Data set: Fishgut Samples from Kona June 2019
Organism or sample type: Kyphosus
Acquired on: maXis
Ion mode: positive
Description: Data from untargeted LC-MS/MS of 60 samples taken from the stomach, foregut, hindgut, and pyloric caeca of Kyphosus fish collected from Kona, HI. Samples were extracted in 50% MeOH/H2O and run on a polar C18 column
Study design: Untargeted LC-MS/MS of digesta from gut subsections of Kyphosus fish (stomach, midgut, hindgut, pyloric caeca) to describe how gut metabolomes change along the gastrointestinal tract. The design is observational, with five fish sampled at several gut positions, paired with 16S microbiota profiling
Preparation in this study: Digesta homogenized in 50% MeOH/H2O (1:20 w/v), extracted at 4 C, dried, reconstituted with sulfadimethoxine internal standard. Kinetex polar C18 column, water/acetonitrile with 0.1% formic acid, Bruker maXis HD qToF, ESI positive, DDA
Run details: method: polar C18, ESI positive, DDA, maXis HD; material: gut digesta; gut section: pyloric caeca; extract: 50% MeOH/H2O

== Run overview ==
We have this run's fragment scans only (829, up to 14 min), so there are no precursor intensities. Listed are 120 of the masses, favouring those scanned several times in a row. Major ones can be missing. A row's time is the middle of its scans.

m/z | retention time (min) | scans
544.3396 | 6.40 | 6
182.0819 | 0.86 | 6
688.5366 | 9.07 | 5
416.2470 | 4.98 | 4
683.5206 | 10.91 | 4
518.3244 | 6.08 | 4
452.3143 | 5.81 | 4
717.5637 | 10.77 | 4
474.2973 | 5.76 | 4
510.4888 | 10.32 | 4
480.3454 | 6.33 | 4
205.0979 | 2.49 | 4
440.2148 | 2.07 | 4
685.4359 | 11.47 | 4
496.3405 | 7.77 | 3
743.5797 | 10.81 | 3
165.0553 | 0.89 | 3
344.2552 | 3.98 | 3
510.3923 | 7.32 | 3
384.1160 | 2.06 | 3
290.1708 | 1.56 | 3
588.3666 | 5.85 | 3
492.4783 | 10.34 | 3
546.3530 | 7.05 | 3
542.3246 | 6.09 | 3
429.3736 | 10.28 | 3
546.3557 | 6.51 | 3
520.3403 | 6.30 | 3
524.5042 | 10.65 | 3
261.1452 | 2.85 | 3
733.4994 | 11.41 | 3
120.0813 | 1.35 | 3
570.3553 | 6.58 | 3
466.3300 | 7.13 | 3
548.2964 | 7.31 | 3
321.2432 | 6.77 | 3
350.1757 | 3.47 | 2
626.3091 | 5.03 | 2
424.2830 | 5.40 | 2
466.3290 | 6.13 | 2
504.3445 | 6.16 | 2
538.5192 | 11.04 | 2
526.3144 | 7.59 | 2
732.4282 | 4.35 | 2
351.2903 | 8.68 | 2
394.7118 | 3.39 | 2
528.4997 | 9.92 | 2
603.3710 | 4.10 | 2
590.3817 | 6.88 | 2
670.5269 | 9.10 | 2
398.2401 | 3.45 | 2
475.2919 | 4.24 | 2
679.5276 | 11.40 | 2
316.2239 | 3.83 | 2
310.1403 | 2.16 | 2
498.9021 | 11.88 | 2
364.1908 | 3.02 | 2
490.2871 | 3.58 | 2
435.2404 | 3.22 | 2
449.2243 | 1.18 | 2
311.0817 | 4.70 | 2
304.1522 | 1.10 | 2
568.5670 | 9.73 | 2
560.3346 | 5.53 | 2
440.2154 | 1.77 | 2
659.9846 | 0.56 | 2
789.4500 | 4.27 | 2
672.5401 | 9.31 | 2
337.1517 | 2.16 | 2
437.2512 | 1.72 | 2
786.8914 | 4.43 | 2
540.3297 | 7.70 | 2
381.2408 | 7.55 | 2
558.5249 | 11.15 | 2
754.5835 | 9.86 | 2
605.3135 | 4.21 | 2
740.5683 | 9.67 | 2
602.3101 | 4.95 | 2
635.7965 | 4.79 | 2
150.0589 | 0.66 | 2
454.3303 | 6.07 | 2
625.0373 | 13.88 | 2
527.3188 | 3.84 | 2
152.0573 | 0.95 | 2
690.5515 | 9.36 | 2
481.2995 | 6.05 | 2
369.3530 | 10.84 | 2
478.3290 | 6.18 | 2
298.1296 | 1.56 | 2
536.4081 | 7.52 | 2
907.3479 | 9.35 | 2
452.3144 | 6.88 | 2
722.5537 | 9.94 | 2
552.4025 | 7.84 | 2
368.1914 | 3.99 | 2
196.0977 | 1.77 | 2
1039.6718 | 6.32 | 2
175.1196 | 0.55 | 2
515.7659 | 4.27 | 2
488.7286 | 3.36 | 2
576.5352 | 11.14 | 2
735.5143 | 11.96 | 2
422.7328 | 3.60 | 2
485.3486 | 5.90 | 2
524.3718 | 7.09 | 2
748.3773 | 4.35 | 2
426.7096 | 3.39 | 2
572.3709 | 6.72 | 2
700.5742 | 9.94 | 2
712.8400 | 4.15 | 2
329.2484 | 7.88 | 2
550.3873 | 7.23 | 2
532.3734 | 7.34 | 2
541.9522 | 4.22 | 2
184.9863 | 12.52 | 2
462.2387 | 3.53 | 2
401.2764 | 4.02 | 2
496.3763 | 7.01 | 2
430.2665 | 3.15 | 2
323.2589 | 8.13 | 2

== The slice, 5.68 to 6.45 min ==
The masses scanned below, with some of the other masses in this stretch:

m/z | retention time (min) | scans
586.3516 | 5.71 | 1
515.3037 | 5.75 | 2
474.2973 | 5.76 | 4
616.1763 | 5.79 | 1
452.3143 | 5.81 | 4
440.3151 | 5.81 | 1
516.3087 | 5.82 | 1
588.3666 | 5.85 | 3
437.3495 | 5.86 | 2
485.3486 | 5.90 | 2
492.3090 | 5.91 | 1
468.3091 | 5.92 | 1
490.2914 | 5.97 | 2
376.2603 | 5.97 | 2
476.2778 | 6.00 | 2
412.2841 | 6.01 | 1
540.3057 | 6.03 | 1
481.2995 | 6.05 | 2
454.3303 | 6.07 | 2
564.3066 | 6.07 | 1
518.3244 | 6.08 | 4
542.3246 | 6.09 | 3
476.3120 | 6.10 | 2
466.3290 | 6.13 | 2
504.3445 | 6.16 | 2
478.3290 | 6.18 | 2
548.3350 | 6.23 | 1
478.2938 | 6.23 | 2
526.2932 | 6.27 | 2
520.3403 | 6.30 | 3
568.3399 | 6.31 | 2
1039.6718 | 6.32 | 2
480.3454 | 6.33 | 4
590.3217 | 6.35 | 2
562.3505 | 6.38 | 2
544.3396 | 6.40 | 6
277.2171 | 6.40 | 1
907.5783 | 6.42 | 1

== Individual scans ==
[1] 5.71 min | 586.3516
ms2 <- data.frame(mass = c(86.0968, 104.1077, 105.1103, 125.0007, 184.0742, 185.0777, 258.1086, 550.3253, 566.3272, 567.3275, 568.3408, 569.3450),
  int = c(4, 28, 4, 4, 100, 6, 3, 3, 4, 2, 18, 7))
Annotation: Ion C30H53NO8P+, likely [M+H]+ of C30H52NO8P; structure open. (p = 0.89).
Annotated peaks:
m/z 568.3408 C30H51NO7P+ (loss of H2O)
m/z 184.0742 C5H15NO4P+
m/z 104.1077 C5H14NO+

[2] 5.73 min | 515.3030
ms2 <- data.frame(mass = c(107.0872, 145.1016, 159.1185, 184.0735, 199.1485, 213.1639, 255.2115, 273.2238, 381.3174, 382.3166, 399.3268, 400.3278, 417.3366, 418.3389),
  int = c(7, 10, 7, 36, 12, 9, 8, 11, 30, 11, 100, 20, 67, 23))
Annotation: Low-mass fragments fit 159.1185 C12H15+, 145.1016 C11H13+.

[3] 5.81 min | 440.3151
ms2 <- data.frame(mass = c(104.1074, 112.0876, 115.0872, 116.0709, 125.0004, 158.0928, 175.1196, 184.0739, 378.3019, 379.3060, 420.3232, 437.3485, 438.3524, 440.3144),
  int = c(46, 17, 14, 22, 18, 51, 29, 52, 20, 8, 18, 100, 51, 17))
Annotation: Low-mass fragments fit 158.0928 C6H12N3O2+, 116.0709 C5H10NO2+, 115.0872 C5H11N2O+, 104.1074 C5H14NO+. Possible markers: 104.1074 (choline).

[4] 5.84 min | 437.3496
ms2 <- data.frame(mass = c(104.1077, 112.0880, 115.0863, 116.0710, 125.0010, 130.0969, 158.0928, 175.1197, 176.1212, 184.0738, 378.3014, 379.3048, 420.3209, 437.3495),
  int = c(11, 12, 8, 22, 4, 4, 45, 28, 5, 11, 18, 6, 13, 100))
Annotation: Ion C24H45N4O3+, likely [M+H]+ of C24H44N4O3; structure open. (p = 0.97). Likely class: Carboxylic acids and derivatives.
Annotated peaks:
m/z 437.3495 C24H45N4O3+ (precursor)
m/z 378.3014 C23H40NO3+ (loss of CH5N3)
m/z 175.1197 C6H15N4O2+
m/z 158.0928 C6H12N3O2+
m/z 116.0710 C5H10NO2+
m/z 115.0863 C5H11N2O+
m/z 112.0880 C5H10N3+
m/z 104.1077 C5H14NO+

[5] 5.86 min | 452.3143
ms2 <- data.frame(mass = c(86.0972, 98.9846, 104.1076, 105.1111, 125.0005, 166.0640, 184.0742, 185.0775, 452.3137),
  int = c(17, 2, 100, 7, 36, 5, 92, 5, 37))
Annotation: A weak lead: LPC O-14:1, C22H46NO6P, [M+H]+. (p = 0.57).
Annotated peaks:
m/z 452.3137 C22H47NO6P+ (precursor)
m/z 184.0742 C5H15NO4P+
m/z 166.0640 C5H13NO3P+
m/z 125.0005 C2H6O4P+
m/z 104.1076 C5H14NO+
m/z 86.0972 C5H12N+

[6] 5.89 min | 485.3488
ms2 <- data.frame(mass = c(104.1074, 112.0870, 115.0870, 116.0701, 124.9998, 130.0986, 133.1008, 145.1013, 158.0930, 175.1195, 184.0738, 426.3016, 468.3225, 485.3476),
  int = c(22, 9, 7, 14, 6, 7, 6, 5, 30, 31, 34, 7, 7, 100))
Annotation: Mass differences fit NH3 to 468.3225. Low-mass fragments fit 158.0930 C6H12N3O2+, 145.1013 C11H13+, 116.0701 C5H10NO2+, 115.0870 C5H11N2O+, 112.0870 C5H10N3+, 104.1074 C5H14NO+. Possible markers: 104.1074 (choline).

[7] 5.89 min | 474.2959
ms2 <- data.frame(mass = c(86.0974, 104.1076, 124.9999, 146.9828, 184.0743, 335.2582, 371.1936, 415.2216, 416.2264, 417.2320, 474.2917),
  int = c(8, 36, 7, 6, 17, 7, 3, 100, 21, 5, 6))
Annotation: Comes out with scan 5, and the two masses fit one molecule, C22H46NO6P, as [M+H]+ there and [M+Na]+ here. Likely the lipid LPC O-14:1 (C22H46NO6P, [M+Na]+). (p = 0.78).
Annotated peaks:
m/z 415.2216 C19H37NaO6P+ (loss of C3H9N)
m/z 146.9828 C2H5NaO4P+
m/z 104.1076 C5H14NO+
m/z 86.0974 C5H12N+

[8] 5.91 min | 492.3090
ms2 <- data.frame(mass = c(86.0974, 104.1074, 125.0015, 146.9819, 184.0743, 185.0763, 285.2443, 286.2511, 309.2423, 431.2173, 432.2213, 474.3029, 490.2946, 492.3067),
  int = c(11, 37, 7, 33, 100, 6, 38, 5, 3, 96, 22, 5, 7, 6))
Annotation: A weak lead: LPC 16:2, C24H46NO7P, [M+H]+. (p = 0.52).
Annotated peaks:
m/z 492.3067 C24H47NO7P+ (precursor)
m/z 474.3029 C24H45NO6P+ (loss of H2O)
m/z 285.2443 C17H33O3+
m/z 184.0743 C5H15NO4P+
m/z 104.1074 C5H14NO+
m/z 86.0974 C5H12N+

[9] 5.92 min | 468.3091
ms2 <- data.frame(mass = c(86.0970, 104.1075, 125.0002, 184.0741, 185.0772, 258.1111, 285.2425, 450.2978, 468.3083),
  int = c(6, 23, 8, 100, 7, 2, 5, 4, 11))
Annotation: Level 3: LPC 14:0 | C22H46NO7P | [M+H]+.
Annotated peaks:
m/z 468.3083 C22H47NO7P+ (precursor)
m/z 450.2978 C22H45NO6P+ (loss of H2O)
m/z 285.2425 C17H33O3+
m/z 184.0741 C5H15NO4P+
m/z 125.0002 C2H6O4P+
m/z 104.1075 C5H14NO+
m/z 86.0970 C5H12N+

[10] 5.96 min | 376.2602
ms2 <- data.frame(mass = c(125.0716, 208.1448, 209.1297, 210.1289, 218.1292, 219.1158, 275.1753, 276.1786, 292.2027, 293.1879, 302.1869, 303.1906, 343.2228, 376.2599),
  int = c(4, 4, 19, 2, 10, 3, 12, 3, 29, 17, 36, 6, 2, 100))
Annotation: Likely CC(C)(C)C(=O)Nc1cc(NC(=O)C(C)(C)C)cc(NC(=O)C(C)(C)C)c1 (C21H33N3O3, [M+H]+). (p = 0.71). Likely class: Benzene and substituted derivatives.
Structure candidates for C21H33N3O3 [M+H]+, most likely first:
CC(C)(C)C(=O)Nc1cc(NC(=O)C(C)(C)C)cc(NC(=O)C(C)(C)C)c1 0.71
none of these 0.29
Annotated peaks:
m/z 376.2599 C21H34N3O3+ (precursor)
m/z 302.1869 C17H24N3O2+ (loss of C4H10O)
m/z 293.1879 C16H25N2O3+ (loss of C5H9N)
m/z 292.2027 C16H26N3O2+ (loss of C5H8O)
m/z 275.1753 C16H23N2O2+
m/z 218.1292 C12H16N3O+
m/z 209.1297 C11H17N2O2+
m/z 208.1448 C11H18N3O+
m/z 125.0716 C6H9N2O+

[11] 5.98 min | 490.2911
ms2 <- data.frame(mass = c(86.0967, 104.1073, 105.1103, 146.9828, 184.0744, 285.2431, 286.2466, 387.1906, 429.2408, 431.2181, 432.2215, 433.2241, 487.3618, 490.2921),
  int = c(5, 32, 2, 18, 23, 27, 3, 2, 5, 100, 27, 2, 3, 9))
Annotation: Elutes with scan 9, and the two masses fit one molecule, C22H46NO7P, as [M+H]+ there and [M+Na]+ here. [M+Na]+ of C22H46NO7P. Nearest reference: LPC 14:0; the fit is partial.
Annotated peaks:
m/z 490.2921 C22H46NNaO7P+ (precursor)
m/z 431.2181 C19H37NaO7P+ (loss of C3H9N)
m/z 387.1906 C17H33NaO6P+
m/z 285.2431 C17H33O3+
m/z 146.9828 C2H5NaO4P+
m/z 104.1073 C5H14NO+
m/z 86.0967 C5H12N+

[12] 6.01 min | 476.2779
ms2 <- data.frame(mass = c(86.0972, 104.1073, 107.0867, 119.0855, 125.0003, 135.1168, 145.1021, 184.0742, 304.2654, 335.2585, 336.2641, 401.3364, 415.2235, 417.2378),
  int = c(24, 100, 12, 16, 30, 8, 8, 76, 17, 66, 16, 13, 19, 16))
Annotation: Ion formula C23H43NO7P+; adduct and structure open. (p = 1.00). Likely class: Glycerophospholipids.
Annotated peaks:
m/z 335.2585 C21H35O3+
m/z 304.2654 C20H34NO+
m/z 184.0742 C5H15NO4P+
m/z 145.1021 C11H13+
m/z 135.1168 C10H15+
m/z 125.0003 C2H6O4P+
m/z 119.0855 C9H11+
m/z 107.0867 C8H11+
m/z 104.1073 C5H14NO+
m/z 86.0972 C5H12N+

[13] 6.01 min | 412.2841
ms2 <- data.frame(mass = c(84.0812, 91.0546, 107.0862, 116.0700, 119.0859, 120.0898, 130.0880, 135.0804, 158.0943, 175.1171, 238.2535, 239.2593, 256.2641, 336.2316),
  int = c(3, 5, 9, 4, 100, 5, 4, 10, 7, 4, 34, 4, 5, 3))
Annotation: Low-mass fragments fit 119.0859 C9H11+, 107.0862 C8H11+, 91.0546 C7H7+.

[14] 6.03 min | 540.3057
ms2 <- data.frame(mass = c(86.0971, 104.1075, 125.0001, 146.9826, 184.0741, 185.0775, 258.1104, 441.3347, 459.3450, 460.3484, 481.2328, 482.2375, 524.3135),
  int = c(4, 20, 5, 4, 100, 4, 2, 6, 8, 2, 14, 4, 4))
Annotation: Best ion formula, uncertain: C26H48NNaO7P+. (p = 0.63).
Annotated peaks:
m/z 481.2328 C23H39NaO7P+ (loss of C3H9N)
m/z 104.1075 C5H14NO+
m/z 86.0971 C5H12N+

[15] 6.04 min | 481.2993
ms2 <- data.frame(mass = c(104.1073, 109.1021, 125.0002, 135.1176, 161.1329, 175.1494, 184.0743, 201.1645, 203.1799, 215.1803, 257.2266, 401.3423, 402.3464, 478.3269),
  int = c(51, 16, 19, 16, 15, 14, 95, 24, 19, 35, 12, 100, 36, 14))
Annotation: Mass differences fit SO3 to 401.3423. Low-mass fragments fit 161.1329 C12H17+, 135.1176 C10H15+, 109.1021 C8H13+, 104.1073 C5H14NO+. Possible markers: 104.1073 (choline).

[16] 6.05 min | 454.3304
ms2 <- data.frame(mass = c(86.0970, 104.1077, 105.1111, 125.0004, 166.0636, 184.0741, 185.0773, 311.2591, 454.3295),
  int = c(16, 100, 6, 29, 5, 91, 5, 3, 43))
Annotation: Likely the lipid LPC O-14:0 (C22H48NO6P, [M+H]+). (p = 0.80).
Annotated peaks:
m/z 454.3295 C22H49NO6P+ (precursor)
m/z 184.0741 C5H15NO4P+
m/z 166.0636 C5H13NO3P+
m/z 125.0004 C2H6O4P+
m/z 104.1077 C5H14NO+
m/z 86.0970 C5H12N+

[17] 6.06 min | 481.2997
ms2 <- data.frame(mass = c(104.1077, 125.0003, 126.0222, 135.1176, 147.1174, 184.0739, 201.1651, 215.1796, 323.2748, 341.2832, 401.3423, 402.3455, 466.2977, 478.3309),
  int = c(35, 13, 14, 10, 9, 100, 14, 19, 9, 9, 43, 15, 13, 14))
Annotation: Mass differences fit SO3 to 401.3423. Low-mass fragments fit 147.1174 C11H15+, 135.1176 C10H15+, 104.1077 C5H14NO+. Possible markers: 104.1077 (choline).

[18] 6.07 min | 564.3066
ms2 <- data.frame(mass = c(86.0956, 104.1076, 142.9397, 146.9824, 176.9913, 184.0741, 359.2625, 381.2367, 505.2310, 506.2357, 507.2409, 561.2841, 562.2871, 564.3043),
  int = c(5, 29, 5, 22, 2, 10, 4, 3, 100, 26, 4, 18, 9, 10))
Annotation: Ion formula C28H48NNaO7P+; adduct and structure open.

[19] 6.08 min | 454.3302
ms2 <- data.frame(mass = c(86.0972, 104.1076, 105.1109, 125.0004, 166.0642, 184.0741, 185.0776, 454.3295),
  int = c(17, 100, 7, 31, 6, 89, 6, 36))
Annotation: Likely the lipid LPC O-14:0 (C22H48NO6P, [M+H]+). (p = 0.80).
Annotated peaks:
m/z 454.3295 C22H49NO6P+ (precursor)
m/z 184.0741 C5H15NO4P+
m/z 166.0642 C5H13NO3P+
m/z 125.0004 C2H6O4P+
m/z 104.1076 C5H14NO+
m/z 86.0972 C5H12N+

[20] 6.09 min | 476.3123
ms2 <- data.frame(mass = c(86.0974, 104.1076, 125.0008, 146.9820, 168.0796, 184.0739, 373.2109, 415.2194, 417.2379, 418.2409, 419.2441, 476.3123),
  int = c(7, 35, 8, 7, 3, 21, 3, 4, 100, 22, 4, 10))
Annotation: Elutes with scan 16, and together they fit one molecule, C22H48NO6P, as [M+H]+ there and [M+Na]+ here. Likely the lipid LPC O-14:0 (C22H48NO6P, [M+Na]+). (p = 0.72).
Annotated peaks:
m/z 476.3123 C22H48NNaO6P+ (precursor)
m/z 417.2379 C19H39NaO6P+ (loss of C3H9N)
m/z 146.9820 C2H5NaO4P+
m/z 104.1076 C5H14NO+
m/z 86.0974 C5H12N+

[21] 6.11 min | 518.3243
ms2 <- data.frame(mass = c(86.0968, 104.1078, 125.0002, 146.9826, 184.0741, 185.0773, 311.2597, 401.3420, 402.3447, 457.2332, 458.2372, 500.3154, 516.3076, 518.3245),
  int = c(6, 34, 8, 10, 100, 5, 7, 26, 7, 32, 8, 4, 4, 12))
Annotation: Likely the lipid LPC 18:3 (C26H48NO7P, [M+H]+). (p = 0.72).
Annotated peaks:
m/z 518.3245 C26H49NO7P+ (precursor)
m/z 500.3154 C26H47NO6P+ (loss of H2O)
m/z 311.2597 C19H35O3+
m/z 184.0741 C5H15NO4P+
m/z 125.0002 C2H6O4P+
m/z 104.1078 C5H14NO+
m/z 86.0968 C5H12N+

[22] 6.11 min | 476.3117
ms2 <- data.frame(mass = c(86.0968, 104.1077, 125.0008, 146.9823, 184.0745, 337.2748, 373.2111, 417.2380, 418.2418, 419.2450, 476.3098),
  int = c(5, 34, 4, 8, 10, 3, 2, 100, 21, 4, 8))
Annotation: Elutes with scan 16, and the two masses fit one molecule, C22H48NO6P, as [M+H]+ there and [M+Na]+ here. Likely the lipid LPC O-14:0 (C22H48NO6P, [M+Na]+). (p = 0.72).
Annotated peaks:
m/z 476.3098 C22H48NNaO6P+ (precursor)
m/z 417.2380 C19H39NaO6P+ (loss of C3H9N)
m/z 146.9823 C2H5NaO4P+
m/z 104.1077 C5H14NO+
m/z 86.0968 C5H12N+

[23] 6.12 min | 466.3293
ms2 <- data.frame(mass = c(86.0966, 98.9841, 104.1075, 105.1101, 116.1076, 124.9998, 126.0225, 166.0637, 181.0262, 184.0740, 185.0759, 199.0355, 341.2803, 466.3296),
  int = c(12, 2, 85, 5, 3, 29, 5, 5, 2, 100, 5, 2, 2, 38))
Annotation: Ion C23H49NO6P+, likely [M+H]+ of C23H48NO6P; structure open. (p = 0.95). Likely class: Glycerophospholipids.
Annotated peaks:
m/z 466.3296 C23H49NO6P+ (precursor)
m/z 184.0740 C5H15NO4P+
m/z 166.0637 C5H13NO3P+
m/z 124.9998 C2H6O4P+
m/z 104.1075 C5H14NO+
m/z 86.0966 C5H12N+

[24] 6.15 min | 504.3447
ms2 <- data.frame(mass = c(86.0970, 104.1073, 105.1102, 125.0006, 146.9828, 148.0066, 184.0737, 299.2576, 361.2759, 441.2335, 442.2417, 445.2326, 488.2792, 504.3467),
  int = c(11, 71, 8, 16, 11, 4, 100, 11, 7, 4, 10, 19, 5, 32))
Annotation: A weak lead: LPC O-18:3, C26H50NO6P, [M+H]+. (p = 0.52).
Annotated peaks:
m/z 504.3467 C26H51NO6P+ (precursor)
m/z 361.2759 C23H37O3+
m/z 184.0737 C5H15NO4P+
m/z 125.0006 C2H6O4P+
m/z 104.1073 C5H14NO+
m/z 86.0970 C5H12N+

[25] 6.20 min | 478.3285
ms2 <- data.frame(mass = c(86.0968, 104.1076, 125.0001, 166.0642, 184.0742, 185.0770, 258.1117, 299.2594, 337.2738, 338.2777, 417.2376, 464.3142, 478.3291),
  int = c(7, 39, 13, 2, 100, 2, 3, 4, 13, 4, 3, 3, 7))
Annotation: Ion formula C24H49NO6P+; adduct and structure open. (p = 1.00). Likely class: Glycerophospholipids.
Annotated peaks:
m/z 478.3291 C24H49NO6P+ (precursor)
m/z 337.2738 C21H37O3+
m/z 184.0742 C5H15NO4P+
m/z 125.0001 C2H6O4P+
m/z 104.1076 C5H14NO+
m/z 86.0968 C5H12N+

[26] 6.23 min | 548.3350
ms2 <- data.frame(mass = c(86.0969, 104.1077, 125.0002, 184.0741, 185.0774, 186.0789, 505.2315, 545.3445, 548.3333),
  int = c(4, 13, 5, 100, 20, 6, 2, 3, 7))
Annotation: Best ion formula, uncertain: C27H51NO8P+.
Annotated peaks:
m/z 548.3333 C27H51NO8P+ (precursor)
m/z 184.0741 C5H15NO4P+
m/z 125.0002 C2H6O4P+
m/z 104.1077 C5H14NO+

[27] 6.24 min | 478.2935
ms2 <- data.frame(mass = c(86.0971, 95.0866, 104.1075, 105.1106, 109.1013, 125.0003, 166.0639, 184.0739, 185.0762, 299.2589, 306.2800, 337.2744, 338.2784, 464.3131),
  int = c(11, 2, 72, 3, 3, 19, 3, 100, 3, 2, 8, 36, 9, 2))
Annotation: Ion formula C23H45NO7P+; adduct and structure open. (p = 1.00). Likely class: Glycerophospholipids.
Annotated peaks:
m/z 337.2744 C21H37O3+
m/z 306.2800 C20H36NO+
m/z 184.0739 C5H15NO4P+
m/z 125.0003 C2H6O4P+
m/z 104.1075 C5H14NO+
m/z 86.0971 C5H12N+

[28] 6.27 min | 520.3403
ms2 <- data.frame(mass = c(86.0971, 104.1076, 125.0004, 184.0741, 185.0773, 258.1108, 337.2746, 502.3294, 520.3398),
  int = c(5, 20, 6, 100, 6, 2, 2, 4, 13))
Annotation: Fragments are those of a lysophosphatidylcholine. Mass fits LPC 18:2, C26H50NO7P, as [M+H]+.
Annotated peaks:
m/z 520.3398 C26H51NO7P+ (precursor)
m/z 184.0741 C5H15NO4P+
m/z 125.0004 C2H6O4P+
m/z 104.1076 C5H14NO+
m/z 86.0971 C5H12N+

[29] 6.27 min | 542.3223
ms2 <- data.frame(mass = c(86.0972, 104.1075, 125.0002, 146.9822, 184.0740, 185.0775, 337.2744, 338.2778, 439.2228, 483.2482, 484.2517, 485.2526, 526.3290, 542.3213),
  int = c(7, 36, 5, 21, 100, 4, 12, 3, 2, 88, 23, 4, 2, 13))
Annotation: Ion formula C26H50NNaO7P+; adduct and structure open. (p = 0.97).
Annotated peaks:
m/z 542.3213 C26H50NNaO7P+ (precursor)
m/z 483.2482 C23H41NaO7P+ (loss of C3H9N)
m/z 146.9822 C2H5NaO4P+
m/z 104.1075 C5H14NO+
m/z 86.0972 C5H12N+

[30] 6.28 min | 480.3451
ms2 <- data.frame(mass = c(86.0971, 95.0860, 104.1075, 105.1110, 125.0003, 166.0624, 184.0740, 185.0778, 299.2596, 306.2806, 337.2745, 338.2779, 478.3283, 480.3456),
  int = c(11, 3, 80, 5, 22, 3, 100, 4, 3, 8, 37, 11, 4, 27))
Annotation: Ion C24H51NO6P+, likely [M+H]+ of C24H50NO6P; structure open. (p = 0.97). Likely class: Glycerophospholipids.
Annotated peaks:
m/z 480.3456 C24H51NO6P+ (precursor)
m/z 337.2745 C21H37O3+
m/z 184.0740 C5H15NO4P+
m/z 125.0003 C2H6O4P+
m/z 104.1075 C5H14NO+
m/z 86.0971 C5H12N+

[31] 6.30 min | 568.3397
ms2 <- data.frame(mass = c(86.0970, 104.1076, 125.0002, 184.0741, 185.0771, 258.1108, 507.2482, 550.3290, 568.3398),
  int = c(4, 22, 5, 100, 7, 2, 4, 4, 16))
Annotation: LPC 22:6, C30H50NO7P, [M+H]+; lysophosphatidylcholine by its class-specific fragments.
Annotated peaks:
m/z 568.3398 C30H51NO7P+ (precursor)
m/z 550.3290 C30H49NO6P+ (loss of H2O)
m/z 184.0741 C5H15NO4P+
m/z 125.0002 C2H6O4P+
m/z 104.1076 C5H14NO+

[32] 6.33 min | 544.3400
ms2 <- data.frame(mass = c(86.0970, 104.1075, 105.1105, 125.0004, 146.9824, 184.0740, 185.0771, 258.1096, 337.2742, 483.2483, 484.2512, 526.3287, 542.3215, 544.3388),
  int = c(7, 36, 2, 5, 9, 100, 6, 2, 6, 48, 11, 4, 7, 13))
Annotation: Likely the lipid LPC 20:4 (C28H50NO7P, [M+H]+). (p = 0.73).
Annotated peaks:
m/z 544.3388 C28H51NO7P+ (precursor)
m/z 337.2742 C21H37O3+
m/z 184.0740 C5H15NO4P+
m/z 125.0004 C2H6O4P+
m/z 104.1075 C5H14NO+
m/z 86.0970 C5H12N+

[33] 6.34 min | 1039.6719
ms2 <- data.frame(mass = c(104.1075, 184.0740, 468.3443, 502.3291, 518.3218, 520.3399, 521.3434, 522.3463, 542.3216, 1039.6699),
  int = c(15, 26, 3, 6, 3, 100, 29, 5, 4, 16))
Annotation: Comes out with scan 28, and together they fit one molecule, C26H50NO7P, as [M+H]+ there and [2M+H]+ here. So this ion is probably C52H101N2O14P2+.

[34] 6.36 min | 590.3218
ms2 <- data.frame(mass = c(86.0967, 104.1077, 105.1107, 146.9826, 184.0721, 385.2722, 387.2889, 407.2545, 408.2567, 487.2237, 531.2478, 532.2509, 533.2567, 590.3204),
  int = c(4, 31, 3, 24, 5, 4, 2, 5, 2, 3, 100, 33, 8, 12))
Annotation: Comes out with scan 31, and the two masses fit one molecule, C30H50NO7P, as [M+H]+ there and [M+Na]+ here. A weak lead: LPC 22:6, C30H50NO7P, [M+Na]+. (p = 0.63).
Annotated peaks:
m/z 590.3204 C30H50NNaO7P+ (precursor)
m/z 531.2478 C27H41NaO7P+ (loss of C3H9N)
m/z 407.2545 C18H41NaO6P+
m/z 146.9826 C2H5NaO4P+
m/z 104.1077 C5H14NO+
m/z 86.0967 C5H12N+

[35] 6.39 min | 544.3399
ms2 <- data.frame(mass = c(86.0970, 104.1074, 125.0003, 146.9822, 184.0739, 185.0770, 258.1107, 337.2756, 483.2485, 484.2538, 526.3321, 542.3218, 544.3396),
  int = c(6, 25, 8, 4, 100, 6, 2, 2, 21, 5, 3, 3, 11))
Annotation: Likely the lipid LPC 20:4 (C28H50NO7P, [M+H]+). (p = 0.73).
Annotated peaks:
m/z 544.3396 C28H51NO7P+ (precursor)
m/z 184.0739 C5H15NO4P+
m/z 125.0003 C2H6O4P+
m/z 104.1074 C5H14NO+
m/z 86.0970 C5H12N+

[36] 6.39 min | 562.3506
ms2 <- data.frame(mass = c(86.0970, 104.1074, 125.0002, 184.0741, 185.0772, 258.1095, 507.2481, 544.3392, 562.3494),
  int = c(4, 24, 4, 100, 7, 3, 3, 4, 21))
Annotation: Likely the lipid PC 20:2 (C28H52NO8P, [M+H]+). (p = 0.81).
Annotated peaks:
m/z 562.3494 C28H53NO8P+ (precursor)
m/z 544.3392 C28H51NO7P+ (loss of H2O)
m/z 184.0741 C5H15NO4P+
m/z 125.0002 C2H6O4P+
m/z 104.1074 C5H14NO+

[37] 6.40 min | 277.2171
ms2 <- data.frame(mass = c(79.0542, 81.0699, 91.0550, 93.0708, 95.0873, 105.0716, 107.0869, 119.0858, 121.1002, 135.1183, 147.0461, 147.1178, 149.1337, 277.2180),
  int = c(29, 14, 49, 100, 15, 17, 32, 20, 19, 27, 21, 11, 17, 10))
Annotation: Ion formula C18H29O2+; adduct and structure open. May be an in-source fragment. (p = 1.00).
Annotated peaks:
m/z 277.2180 C18H29O2+ (precursor)
m/z 149.1337 C11H17+
m/z 147.1178 C11H15+
m/z 135.1183 C10H15+
m/z 119.0858 C9H11+
m/z 107.0869 C8H11+
m/z 93.0708 C7H9+
m/z 91.0550 C7H7+
m/z 81.0699 C6H9+
m/z 79.0542 C6H7+

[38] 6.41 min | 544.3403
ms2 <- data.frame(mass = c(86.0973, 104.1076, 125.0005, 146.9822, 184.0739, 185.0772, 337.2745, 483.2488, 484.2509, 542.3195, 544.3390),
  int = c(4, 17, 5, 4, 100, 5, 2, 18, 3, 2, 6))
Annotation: Likely the lipid LPC 20:4 (C28H50NO7P, [M+H]+). (p = 0.73).
Annotated peaks:
m/z 544.3390 C28H51NO7P+ (precursor)
m/z 184.0739 C5H15NO4P+
m/z 125.0005 C2H6O4P+
m/z 104.1076 C5H14NO+

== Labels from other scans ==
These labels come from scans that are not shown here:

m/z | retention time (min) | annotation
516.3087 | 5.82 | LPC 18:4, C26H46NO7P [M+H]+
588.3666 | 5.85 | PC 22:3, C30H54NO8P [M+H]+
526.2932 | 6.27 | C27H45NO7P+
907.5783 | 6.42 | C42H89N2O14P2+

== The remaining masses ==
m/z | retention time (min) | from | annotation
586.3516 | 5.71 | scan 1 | probably C30H52NO8P [M+H]+
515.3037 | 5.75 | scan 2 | no label
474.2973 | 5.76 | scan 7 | likely LPC O-14:1, C22H46NO6P [M+Na]+
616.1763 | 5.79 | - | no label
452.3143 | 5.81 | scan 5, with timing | probably [M+H]+ of the molecule that gives 474.2973 (likely LPC O-14:1)
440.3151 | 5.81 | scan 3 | no label
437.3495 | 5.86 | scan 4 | probably C24H44N4O3 [M+H]+
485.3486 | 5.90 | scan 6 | no label
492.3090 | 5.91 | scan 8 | tentatively LPC 16:2, C24H46NO7P [M+H]+
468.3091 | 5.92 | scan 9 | LPC 14:0, C22H46NO7P [M+H]+
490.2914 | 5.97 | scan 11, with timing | probably [M+Na]+ of the molecule that gives 468.3091 (LPC 14:0)
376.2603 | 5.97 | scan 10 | likely CC(C)(C)C(=O)Nc1cc(NC(=O)C(C)(C)C)cc(NC(=O)C(C)(C)C)c1, C21H33N3O3 [M+H]+, usually a lab contaminant
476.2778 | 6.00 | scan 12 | C23H43NO7P+
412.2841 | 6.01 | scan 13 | no label
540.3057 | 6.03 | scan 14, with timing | probably [M+Na]+ of the molecule that gives 518.3244 (likely LPC 18:3)
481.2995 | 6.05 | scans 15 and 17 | no label
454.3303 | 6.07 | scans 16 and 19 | likely LPC O-14:0, C22H48NO6P [M+H]+
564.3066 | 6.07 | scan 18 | probably C28H48NNaO7P+
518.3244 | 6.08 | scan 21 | likely LPC 18:3, C26H48NO7P [M+H]+
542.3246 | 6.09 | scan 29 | C26H50NNaO7P+
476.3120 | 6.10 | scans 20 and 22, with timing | probably [M+Na]+ of the molecule that gives 454.3303 (likely LPC O-14:0)
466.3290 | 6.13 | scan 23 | probably C23H48NO6P [M+H]+
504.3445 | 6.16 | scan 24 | tentatively LPC O-18:3, C26H50NO6P [M+H]+
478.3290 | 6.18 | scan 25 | C24H49NO6P+
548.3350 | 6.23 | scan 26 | tentatively C27H51NO8P+
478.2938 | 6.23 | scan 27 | C23H45NO7P+
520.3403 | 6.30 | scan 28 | LPC 18:2, C26H50NO7P [M+H]+
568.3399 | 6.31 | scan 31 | LPC 22:6, C30H50NO7P [M+H]+
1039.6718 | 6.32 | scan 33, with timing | probably [2M+H]+ of the molecule that gives 520.3403 (LPC 18:2)
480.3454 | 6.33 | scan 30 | probably C24H50NO6P [M+H]+
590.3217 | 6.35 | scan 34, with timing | probably [M+Na]+ of the molecule that gives 568.3399 (LPC 22:6)
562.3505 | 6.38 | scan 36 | likely PC 20:2, C28H52NO8P [M+H]+
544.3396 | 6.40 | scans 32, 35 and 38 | likely LPC 20:4, C28H50NO7P [M+H]+
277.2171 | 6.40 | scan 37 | C18H29O2+

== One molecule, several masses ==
- At 5.76 min, 2 masses probably come from one molecule, likely LPC O-14:1 (C22H46NO6P): 474.2973 [M+Na]+ and 452.3143 [M+H]+.
- At 5.92 min, 2 masses probably come from one molecule, LPC 14:0 (C22H46NO7P): 468.3091 [M+H]+ and 490.2914 [M+Na]+.
- At 6.07 min, 2 masses probably come from one molecule, likely LPC O-14:0 (C22H48NO6P): 454.3303 [M+H]+ and 476.3120 [M+Na]+.
- At 6.08 min, 2 masses probably come from one molecule, likely LPC 18:3 (C26H48NO7P): 518.3244 [M+H]+ and 540.3057 [M+Na]+.
- At 6.30 min, 2 masses probably come from one molecule, LPC 18:2 (C26H50NO7P): 520.3403 [M+H]+ and 1039.6718 [2M+H]+.
- At 6.31 min, 2 masses probably come from one molecule, LPC 22:6 (C30H50NO7P): 568.3399 [M+H]+ and 590.3217 [M+Na]+.